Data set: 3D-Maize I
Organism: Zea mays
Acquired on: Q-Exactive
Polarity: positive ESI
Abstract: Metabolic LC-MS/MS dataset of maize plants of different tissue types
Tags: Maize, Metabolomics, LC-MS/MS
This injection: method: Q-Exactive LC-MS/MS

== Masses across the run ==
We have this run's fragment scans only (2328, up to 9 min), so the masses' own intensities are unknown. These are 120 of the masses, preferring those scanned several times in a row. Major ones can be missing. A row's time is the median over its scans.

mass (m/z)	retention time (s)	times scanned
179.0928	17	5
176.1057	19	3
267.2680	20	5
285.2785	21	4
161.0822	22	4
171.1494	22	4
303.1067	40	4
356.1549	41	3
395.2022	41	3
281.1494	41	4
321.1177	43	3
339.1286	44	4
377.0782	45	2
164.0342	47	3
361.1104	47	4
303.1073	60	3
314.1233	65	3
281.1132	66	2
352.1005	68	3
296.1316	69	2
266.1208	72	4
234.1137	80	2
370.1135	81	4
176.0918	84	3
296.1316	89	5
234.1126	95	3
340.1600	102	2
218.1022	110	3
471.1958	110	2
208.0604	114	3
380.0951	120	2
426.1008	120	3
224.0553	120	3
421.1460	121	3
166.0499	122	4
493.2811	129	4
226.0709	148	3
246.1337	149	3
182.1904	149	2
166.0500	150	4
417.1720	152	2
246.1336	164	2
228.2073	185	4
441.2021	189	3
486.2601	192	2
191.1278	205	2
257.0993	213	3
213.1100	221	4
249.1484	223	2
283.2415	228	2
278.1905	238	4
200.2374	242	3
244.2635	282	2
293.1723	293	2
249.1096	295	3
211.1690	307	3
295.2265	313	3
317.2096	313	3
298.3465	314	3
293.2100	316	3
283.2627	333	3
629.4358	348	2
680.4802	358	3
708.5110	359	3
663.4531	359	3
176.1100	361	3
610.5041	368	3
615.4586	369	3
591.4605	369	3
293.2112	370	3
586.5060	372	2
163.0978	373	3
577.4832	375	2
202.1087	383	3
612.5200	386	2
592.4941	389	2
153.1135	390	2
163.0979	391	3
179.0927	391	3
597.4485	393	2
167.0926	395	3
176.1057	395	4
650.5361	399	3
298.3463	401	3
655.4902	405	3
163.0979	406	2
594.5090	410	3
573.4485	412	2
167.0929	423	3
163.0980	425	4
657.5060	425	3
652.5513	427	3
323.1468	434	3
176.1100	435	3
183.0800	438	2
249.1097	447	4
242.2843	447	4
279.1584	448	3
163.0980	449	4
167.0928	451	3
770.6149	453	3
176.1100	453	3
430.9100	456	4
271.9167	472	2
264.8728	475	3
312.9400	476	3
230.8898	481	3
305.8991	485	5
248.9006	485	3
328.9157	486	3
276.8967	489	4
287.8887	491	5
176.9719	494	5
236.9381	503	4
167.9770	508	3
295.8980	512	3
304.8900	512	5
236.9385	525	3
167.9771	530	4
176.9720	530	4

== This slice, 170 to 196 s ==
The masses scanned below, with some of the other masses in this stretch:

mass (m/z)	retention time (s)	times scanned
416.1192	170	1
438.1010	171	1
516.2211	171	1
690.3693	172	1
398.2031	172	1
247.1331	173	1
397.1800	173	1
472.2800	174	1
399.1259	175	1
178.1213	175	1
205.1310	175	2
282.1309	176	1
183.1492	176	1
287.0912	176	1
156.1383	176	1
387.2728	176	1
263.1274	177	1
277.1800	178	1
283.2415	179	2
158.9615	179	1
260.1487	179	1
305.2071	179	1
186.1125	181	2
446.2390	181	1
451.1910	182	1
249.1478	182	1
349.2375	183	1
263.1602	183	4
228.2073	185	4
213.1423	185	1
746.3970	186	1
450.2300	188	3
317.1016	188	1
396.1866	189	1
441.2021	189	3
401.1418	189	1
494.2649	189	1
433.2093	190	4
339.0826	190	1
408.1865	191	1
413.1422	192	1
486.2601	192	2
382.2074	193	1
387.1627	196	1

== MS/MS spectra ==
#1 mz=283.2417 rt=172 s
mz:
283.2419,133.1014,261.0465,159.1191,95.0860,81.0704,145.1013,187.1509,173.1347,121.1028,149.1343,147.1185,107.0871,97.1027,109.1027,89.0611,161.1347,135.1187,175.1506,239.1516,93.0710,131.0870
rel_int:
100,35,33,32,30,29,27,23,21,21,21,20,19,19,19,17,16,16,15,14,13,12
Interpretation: The ion is C21H31+. Another ion of the same compound would help confirm this. Some main peaks are unassigned, so the spectrum may be mixed.

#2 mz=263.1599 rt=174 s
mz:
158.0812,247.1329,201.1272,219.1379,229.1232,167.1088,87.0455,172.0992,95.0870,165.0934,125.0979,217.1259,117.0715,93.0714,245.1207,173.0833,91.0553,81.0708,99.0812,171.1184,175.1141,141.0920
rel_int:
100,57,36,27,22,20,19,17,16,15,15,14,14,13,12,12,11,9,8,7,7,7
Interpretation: Best ion formula, uncertain: C11H23N2O5+. A better scan would help confirm this. Some main peaks are unassigned, so the spectrum may be mixed.

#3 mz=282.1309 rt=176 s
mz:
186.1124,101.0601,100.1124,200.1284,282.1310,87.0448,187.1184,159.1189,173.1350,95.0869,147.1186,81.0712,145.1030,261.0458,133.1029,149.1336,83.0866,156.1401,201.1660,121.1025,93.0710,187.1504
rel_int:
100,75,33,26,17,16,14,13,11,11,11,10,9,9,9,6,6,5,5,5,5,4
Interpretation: Best ion formula, uncertain: C12H21NNaO5+. Another ion of the same compound would help confirm this. Confidence 0.85.
Fragment ions: 83.0866: C6H11+; 87.0448: C4H7O2+; 93.0710: C7H9+; 100.1124: C6H14N+; 101.0601: C5H9O2+; 121.1025: C9H13+; 149.1336: C11H17+; 186.1124: C9H16NO3+ (loss of C3H5NaO2); 200.1284: C10H18NO3+ (loss of C2H3NaO2); 282.1310: C12H21NNaO5+ precursor

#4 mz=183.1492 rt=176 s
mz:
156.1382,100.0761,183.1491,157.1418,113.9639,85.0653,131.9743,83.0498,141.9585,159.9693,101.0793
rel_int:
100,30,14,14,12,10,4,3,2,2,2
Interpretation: C10H19N2O+; most likely C10H18N2O as [M+H]+. No structure assigned. Confidence 0.99.
Fragment ions: 85.0653: C5H9O+ (loss of C5H10N2); 100.0761: C5H10NO+ (loss of C5H9N); 156.1382: C9H18NO+ (loss of HCN); 183.1491: C10H19N2O+ precursor

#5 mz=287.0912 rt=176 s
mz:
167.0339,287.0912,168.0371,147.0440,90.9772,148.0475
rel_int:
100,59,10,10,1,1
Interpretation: Tentatively Sakuranetin, COc1cc(O)c2c(c1)OC(c1ccc(O)cc1)CC2=O or a related isomer (C16H14O5, [M+H]+). Confidence 0.62. Class: Flavonoids.
Candidates for C16H14O5 [M+H]+, with the chance of each: Sakuranetin, COc1cc(O)c2c(c1)OC(c1ccc(O)cc1)CC2=O, p=0.36; Helichrysetin, COc1cc(O)cc(O)c1C(=O)C=Cc1ccc(O)cc1, p=0.10; COc1cc(O)cc2c1C(=O)CC(c1ccc(O)cc1)O2, p=0.08; Poriol, Cc1c(O)cc2c(c1O)C(=O)CC(c1ccc(O)cc1)O2, p=0.05; none of these, p=0.41
Fragment ions: 147.0440: C9H7O2+; 167.0339: C8H7O4+; 287.0912: C16H15O5+ precursor

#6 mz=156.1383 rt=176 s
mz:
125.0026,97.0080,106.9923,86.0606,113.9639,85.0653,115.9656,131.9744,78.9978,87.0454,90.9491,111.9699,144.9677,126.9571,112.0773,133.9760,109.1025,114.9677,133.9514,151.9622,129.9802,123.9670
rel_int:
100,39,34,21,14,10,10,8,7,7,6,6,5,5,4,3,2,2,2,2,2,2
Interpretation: The ion is C9H18NO+. Possibly formed in the source.

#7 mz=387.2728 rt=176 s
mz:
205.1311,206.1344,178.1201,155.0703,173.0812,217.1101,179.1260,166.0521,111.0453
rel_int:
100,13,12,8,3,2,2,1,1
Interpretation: Appears at about the same time as scan 4, and together they fit one molecule, C10H18N2O, as [M+H]+ there and [2M+Na]+ here. So this ion is probably C20H36N4NaO2+.
Fragment ions: 178.1201: C9H17NNaO+; 205.1311: C10H18N2NaO+

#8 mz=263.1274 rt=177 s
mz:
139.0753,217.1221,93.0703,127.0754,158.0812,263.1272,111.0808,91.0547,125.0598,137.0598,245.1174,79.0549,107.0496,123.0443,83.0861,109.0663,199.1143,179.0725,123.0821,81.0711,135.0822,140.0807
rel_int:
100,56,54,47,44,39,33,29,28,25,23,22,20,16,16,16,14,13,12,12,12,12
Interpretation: The ion is C15H19O4+. Confidence 1.00.
Fragment ions: 79.0549: C6H7+; 83.0861: C6H11+; 91.0547: C7H7+; 93.0703: C7H9+; 107.0496: C7H7O+; 111.0808: C7H11O+; 123.0443: C7H7O2+; 125.0598: C7H9O2+; 127.0754: C7H11O2+; 137.0598: C8H9O2+; 139.0753: C8H11O2+; 217.1221: C14H17O2+ (loss of CH2O2); 245.1174: C15H17O3+ (loss of H2O); 263.1272: C15H19O4+ precursor

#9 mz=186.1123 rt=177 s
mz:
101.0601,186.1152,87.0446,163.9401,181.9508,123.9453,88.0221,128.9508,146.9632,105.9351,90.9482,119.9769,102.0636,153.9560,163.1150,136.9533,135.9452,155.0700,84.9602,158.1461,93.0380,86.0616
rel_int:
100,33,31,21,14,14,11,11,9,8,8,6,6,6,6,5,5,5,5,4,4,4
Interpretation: Best ion formula, uncertain: C9H16NO3+. Confidence 0.78.
Fragment ions: 87.0446: C4H7O2+ (loss of C5H9NO); 101.0601: C5H9O2+ (loss of C4H7NO); 155.0700: C8H11O3+ (loss of CH5N); 186.1152: C9H16NO3+ precursor

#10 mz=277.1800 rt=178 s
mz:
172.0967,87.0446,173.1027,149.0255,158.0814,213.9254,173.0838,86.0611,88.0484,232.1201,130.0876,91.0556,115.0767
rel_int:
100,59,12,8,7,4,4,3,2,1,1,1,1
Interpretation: By mass alone: 87.0446 C4H7O2+.

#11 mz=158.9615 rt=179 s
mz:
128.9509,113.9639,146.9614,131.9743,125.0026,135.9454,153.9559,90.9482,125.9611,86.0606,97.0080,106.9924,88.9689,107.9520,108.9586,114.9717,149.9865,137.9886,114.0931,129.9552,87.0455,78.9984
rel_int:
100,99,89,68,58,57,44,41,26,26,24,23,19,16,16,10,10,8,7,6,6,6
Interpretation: Likely salt cluster ion. Confidence 0.80.

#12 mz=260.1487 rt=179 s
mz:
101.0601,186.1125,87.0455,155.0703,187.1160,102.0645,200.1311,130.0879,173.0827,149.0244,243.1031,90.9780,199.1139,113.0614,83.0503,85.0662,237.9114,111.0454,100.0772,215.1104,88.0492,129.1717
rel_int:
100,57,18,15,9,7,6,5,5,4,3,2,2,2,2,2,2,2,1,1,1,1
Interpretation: Best ion formula, uncertain: C12H22NO5+. Another ion of the same compound would help confirm this. Confidence 0.56.
Fragment ions: 101.0601: C5H9O2+; 155.0703: C8H11O3+; 186.1125: C9H16NO3+ (loss of C3H6O2)

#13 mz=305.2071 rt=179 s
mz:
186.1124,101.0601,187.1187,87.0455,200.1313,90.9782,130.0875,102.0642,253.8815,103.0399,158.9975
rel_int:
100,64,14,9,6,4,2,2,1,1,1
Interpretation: Tentative formulas, best first: C14H29N2O5+, score 0.58. Top candidate: [M+H]+ of C14H28N2O5. Under C14H29N2O5+: fragment formulas: 186.1124 C9H16NO3+, 101.0601 C5H9O2+.

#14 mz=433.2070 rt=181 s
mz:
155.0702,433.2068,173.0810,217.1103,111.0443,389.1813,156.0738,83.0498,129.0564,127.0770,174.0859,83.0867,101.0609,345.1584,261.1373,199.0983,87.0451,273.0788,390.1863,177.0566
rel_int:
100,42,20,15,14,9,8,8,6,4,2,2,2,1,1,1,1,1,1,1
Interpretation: [M+H]+ of C20H32O10; best candidate, uncertain: 1,4,7,14,17,20-hexaoxacyclohexacosane-8,13,21,26-tetrone, O=C1CCCCC(=O)OCCOCCOC(=O)CCCCC(=O)OCCOCCO1. Confidence 0.67. Class: Carboxylic acids and derivatives.
Candidates for C20H32O10 [M+H]+, with the chance of each: 1,4,7,14,17,20-hexaoxacyclohexacosane-8,13,21,26-tetrone, O=C1CCCCC(=O)OCCOCCOC(=O)CCCCC(=O)OCCOCCO1, p=0.67; none of these, p=0.33
Fragment ions: 83.0498: C5H7O+; 111.0443: C6H7O2+; 155.0702: C8H11O3+; 173.0810: C8H13O4+; 389.1813: C18H29O9+ (loss of C2H4O); 433.2068: C20H33O10+ precursor

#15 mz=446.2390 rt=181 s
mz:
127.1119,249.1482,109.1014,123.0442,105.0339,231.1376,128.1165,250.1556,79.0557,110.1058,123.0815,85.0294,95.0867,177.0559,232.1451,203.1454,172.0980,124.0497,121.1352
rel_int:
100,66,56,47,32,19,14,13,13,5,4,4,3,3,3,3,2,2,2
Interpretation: Best ion formula, uncertain: C21H36NO9+. Another ion of the same compound would help confirm this. Confidence 0.55.
Fragment ions: 105.0339: C7H5O+; 109.1014: C8H13+; 123.0442: C7H7O2+; 123.0815: C8H11O+; 127.1119: C8H15O+; 249.1482: C15H21O3+

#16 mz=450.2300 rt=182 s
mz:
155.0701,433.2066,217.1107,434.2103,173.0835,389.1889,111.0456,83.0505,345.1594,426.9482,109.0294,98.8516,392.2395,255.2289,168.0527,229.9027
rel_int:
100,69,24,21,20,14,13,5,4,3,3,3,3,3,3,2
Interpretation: C23H34FN3O3P+ fits the precursor's mass; [M+H]+ of C23H33FN3O3P. Structure not assigned.
Fragment ions: 389.1889: C20H28N3O3P+•; 433.2066: C23H31FN2O3P+ (loss of NH3)

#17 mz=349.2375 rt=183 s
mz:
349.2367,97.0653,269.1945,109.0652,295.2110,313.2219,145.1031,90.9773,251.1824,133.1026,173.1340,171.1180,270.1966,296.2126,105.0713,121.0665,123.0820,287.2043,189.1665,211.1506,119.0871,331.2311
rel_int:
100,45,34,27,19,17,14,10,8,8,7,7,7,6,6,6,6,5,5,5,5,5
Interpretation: The ion is C21H33O4+. A better scan would help confirm this.

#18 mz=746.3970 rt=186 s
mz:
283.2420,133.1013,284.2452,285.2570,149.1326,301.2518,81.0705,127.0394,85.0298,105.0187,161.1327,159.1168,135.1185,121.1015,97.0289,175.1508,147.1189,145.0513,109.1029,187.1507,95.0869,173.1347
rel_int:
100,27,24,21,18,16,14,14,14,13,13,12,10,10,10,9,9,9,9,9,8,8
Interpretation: C36H60NO15+; most likely C36H56O15 as [M+NH4]+. No structure assigned. Confidence 0.96. Class: Steroids and steroid derivatives.
Fragment ions: 81.0705: C6H9+; 97.0289: C5H5O2+; 105.0187: C3H5O4+; 121.1015: C9H13+; 127.0394: C6H7O3+; 133.1013: C10H13+; 149.1326: C11H17+; 159.1168: C12H15+; 161.1327: C12H17+; 283.2420: C21H31+

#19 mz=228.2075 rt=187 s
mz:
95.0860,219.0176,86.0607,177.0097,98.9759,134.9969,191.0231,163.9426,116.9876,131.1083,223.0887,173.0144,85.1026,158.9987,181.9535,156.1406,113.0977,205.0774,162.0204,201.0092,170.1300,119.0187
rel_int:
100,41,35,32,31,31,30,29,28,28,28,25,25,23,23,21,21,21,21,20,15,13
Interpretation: Best ion formula, uncertain: C12H26N3O+. A better scan would help confirm this. Some main peaks are unassigned, so the spectrum may be mixed.

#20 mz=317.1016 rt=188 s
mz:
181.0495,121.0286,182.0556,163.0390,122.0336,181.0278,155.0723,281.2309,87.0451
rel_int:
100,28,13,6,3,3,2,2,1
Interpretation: C17H17O6+; most likely C17H16O6 as [M+H]+. No structure assigned. Confidence 0.99.
Candidates for C17H16O6 [M+H]+, with the chance of each: COc1cc(O)c(C(=O)CC(=O)c2ccc(O)cc2)c(OC)c1, p=0.12; none of these, p=0.88
Fragment ions: 121.0286: C7H5O2+; 163.0390: C9H7O3+; 181.0495: C9H9O4+

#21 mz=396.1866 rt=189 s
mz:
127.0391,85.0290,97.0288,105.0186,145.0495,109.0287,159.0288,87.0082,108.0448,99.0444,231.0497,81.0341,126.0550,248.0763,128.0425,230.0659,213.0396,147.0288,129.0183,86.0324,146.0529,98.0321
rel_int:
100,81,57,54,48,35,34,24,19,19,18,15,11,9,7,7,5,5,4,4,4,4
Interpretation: C16H30NO10+; most likely C16H26O10 as [M+NH4]+. No structure assigned. Confidence 0.80.
Candidates for C16H26O10 [M+NH4]+, with the chance of each: CCCCCCC(=O)OC1OC(COC(=O)CC(=O)O)C(O)C(O)C1O (in silico), p=0.15; none of these, p=0.85
Fragment ions: 81.0341: C5H5O+; 85.0290: C4H5O2+; 87.0082: C3H3O3+; 97.0288: C5H5O2+; 99.0444: C5H7O2+; 105.0186: C3H5O4+; 109.0287: C6H5O2+; 127.0391: C6H7O3+; 129.0183: C5H5O4+; 145.0495: C6H9O4+; 147.0288: C5H7O5+; 159.0288: C6H7O5+; 213.0396: C9H9O6+; 248.0763: C9H14NO7+

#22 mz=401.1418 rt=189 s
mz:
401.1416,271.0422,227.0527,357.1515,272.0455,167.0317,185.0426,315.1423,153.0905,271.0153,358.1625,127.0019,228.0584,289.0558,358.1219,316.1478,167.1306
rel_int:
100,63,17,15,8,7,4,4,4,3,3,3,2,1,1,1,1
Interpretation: Elutes with scan 21, and together they fit one molecule, C16H26O10, as [M+NH4]+ there and [M+Na]+ here. So this ion is probably C16H26NaO10+.
Fragment ions: 153.0905: C9H13O2+; 167.0317: C6H8NaO4+; 185.0426: C6H10NaO5+; 227.0527: C8H12NaO6+; 271.0422: C9H12NaO8+; 315.1423: C13H24NaO7+ (loss of C3H2O3); 357.1515: C15H26NaO8+ (loss of CO2); 401.1416: C16H26NaO10+ precursor

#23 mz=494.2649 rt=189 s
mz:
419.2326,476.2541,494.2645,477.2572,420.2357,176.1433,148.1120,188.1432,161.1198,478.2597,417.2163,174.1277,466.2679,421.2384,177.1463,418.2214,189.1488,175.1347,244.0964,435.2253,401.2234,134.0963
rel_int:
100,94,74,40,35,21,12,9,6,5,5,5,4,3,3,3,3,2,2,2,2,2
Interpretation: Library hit: Paraherquamide; C28H35N3O5; [M+H]+; CN1C(=O)C23CC4C1(CN2CCC3(C)O)CC1(C(=O)Nc2c1ccc1c2OC=CC(C)(C)O1)C4(C)C. Belongs to Organoheterocyclic compounds / Azaspirodecane derivatives.
Fragment ions: 134.0963: C9H12N+; 148.1120: C10H14N+; 174.1277: C12H16N+; 176.1433: C12H18N+; 188.1432: C13H18N+; 401.2234: C26H29N2O2+ (loss of C2H7NO3); 419.2326: C26H31N2O3+ (loss of C2H5NO2); 476.2541: C28H34N3O4+ (loss of H2O); 494.2645: C28H36N3O5+ precursor

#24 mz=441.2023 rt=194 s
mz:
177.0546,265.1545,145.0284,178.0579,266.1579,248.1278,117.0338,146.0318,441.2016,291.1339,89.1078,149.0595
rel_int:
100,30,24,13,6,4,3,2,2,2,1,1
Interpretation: Neutral formula C24H28N2O6 ([M+H]+); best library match Diferuloyl putrescine, SMILES COc1cc(C=CC(=O)NCCCCNC(=O)C=Cc2ccc(O)c(OC)c2)ccc1O. Class: Benzenoids / Phenols.
Fragment ions: 117.0338: C8H5O+; 145.0284: C9H5O2+; 149.0595: C9H9O2+ from *C=Cc1ccc(O)c(OC)c1; 177.0546: C10H9O3+ feruloyl acylium; 248.1278: C14H18NO3+ from *CCCCNC(=O)C=Cc1ccc(O)c(OC)c1; 265.1545: C14H21N2O3+ from *NCCCCNC(=O)C=Cc1ccc(O)c(OC)c1; 291.1339: C15H19N2O4+ from *C(=O)NCCCCNC(=O)C=Cc1ccc(O)c(OC)c1; 441.2016: C24H29N2O6+ precursor

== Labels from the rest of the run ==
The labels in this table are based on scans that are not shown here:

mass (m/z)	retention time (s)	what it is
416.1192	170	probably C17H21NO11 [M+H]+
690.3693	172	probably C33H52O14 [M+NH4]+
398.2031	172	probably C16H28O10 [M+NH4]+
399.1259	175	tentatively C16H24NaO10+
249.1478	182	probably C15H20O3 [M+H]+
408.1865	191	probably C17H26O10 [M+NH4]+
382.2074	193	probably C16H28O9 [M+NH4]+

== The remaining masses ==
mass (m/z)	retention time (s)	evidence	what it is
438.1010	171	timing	probably [M+Na]+ of the molecule that gives 416.1192 (C17H21NO11)
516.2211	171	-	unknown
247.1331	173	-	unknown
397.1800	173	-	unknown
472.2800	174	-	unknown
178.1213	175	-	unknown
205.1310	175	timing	probably [M+Na]+ of the molecule that gives 183.1492 (C10H18N2O)
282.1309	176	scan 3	tentatively C12H21NNaO5+
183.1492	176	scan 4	probably C10H18N2O [M+H]+
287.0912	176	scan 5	tentatively Sakuranetin or an isomer, C16H14O5 [M+H]+
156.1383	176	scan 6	probably C9H18NO+
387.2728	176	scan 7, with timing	probably [2M+Na]+ of the molecule that gives 183.1492 (C10H18N2O)
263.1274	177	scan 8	C15H19O4+
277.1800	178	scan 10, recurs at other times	unknown (perhaps background, or a peak's tail)
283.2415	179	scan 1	probably C21H31+ (the spectrum may be mixed)
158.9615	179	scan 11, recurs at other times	probably a salt cluster ion (perhaps background, or a peak's tail)
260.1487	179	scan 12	tentatively C12H22NO5+
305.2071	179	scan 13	unknown
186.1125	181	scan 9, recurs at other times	tentatively C9H16NO3+ (perhaps background, or a peak's tail)
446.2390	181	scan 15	tentatively C21H36NO9+
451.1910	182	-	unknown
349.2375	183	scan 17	probably C21H33O4+
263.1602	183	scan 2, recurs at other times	tentatively C11H23N2O5+ (the spectrum may be mixed) (perhaps background, or a peak's tail)
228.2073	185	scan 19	tentatively C12H26N3O+ (the spectrum may be mixed)
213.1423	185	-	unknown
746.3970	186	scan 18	probably C36H56O15 [M+NH4]+
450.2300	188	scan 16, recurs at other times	probably C23H33FN3O3P [M+H]+ (perhaps background, or a peak's tail)
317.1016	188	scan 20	probably C17H16O6 [M+H]+
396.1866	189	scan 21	probably C16H26O10 [M+NH4]+
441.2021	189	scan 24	putatively Diferuloyl putrescine, C24H28N2O6 [M+H]+
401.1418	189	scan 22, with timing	probably [M+Na]+ of the molecule that gives 396.1866 (C16H26O10)
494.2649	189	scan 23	putatively Paraherquamide, C28H35N3O5 [M+H]+
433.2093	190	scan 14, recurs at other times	tentatively 1,4,7,14,17,20-hexaoxacyclohexacosane-8,13,21,26-tetrone, C20H32O10 [M+H]+, usually a lab contaminant (perhaps background, or a peak's tail)
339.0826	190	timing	probably [M+Na]+ of the molecule that gives 317.1016 (C17H16O6)
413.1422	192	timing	probably [M+Na]+ of the molecule that gives 408.1865 (C17H26O10)
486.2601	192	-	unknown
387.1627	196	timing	probably [M+Na]+ of the molecule that gives 382.2074 (C16H28O9)

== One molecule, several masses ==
- At 170 s, 2 masses probably come from one molecule, C17H21NO11: 416.1192 [M+H]+ and 438.1010 [M+Na]+.
- At 176 s, 3 masses probably come from one molecule, C10H18N2O: 183.1492 [M+H]+, 205.1310 [M+Na]+ and 387.2728 [2M+Na]+.
- At 188 s, 2 masses probably come from one molecule, C17H16O6: 317.1016 [M+H]+ and 339.0826 [M+Na]+.
- At 189 s, 2 masses probably come from one molecule, C16H26O10: 396.1866 [M+NH4]+ and 401.1418 [M+Na]+.
- At 191 s, 2 masses probably come from one molecule, C17H26O10: 408.1865 [M+NH4]+ and 413.1422 [M+Na]+.
- At 193 s, 2 masses probably come from one molecule, C16H28O9: 382.2074 [M+NH4]+ and 387.1627 [M+Na]+.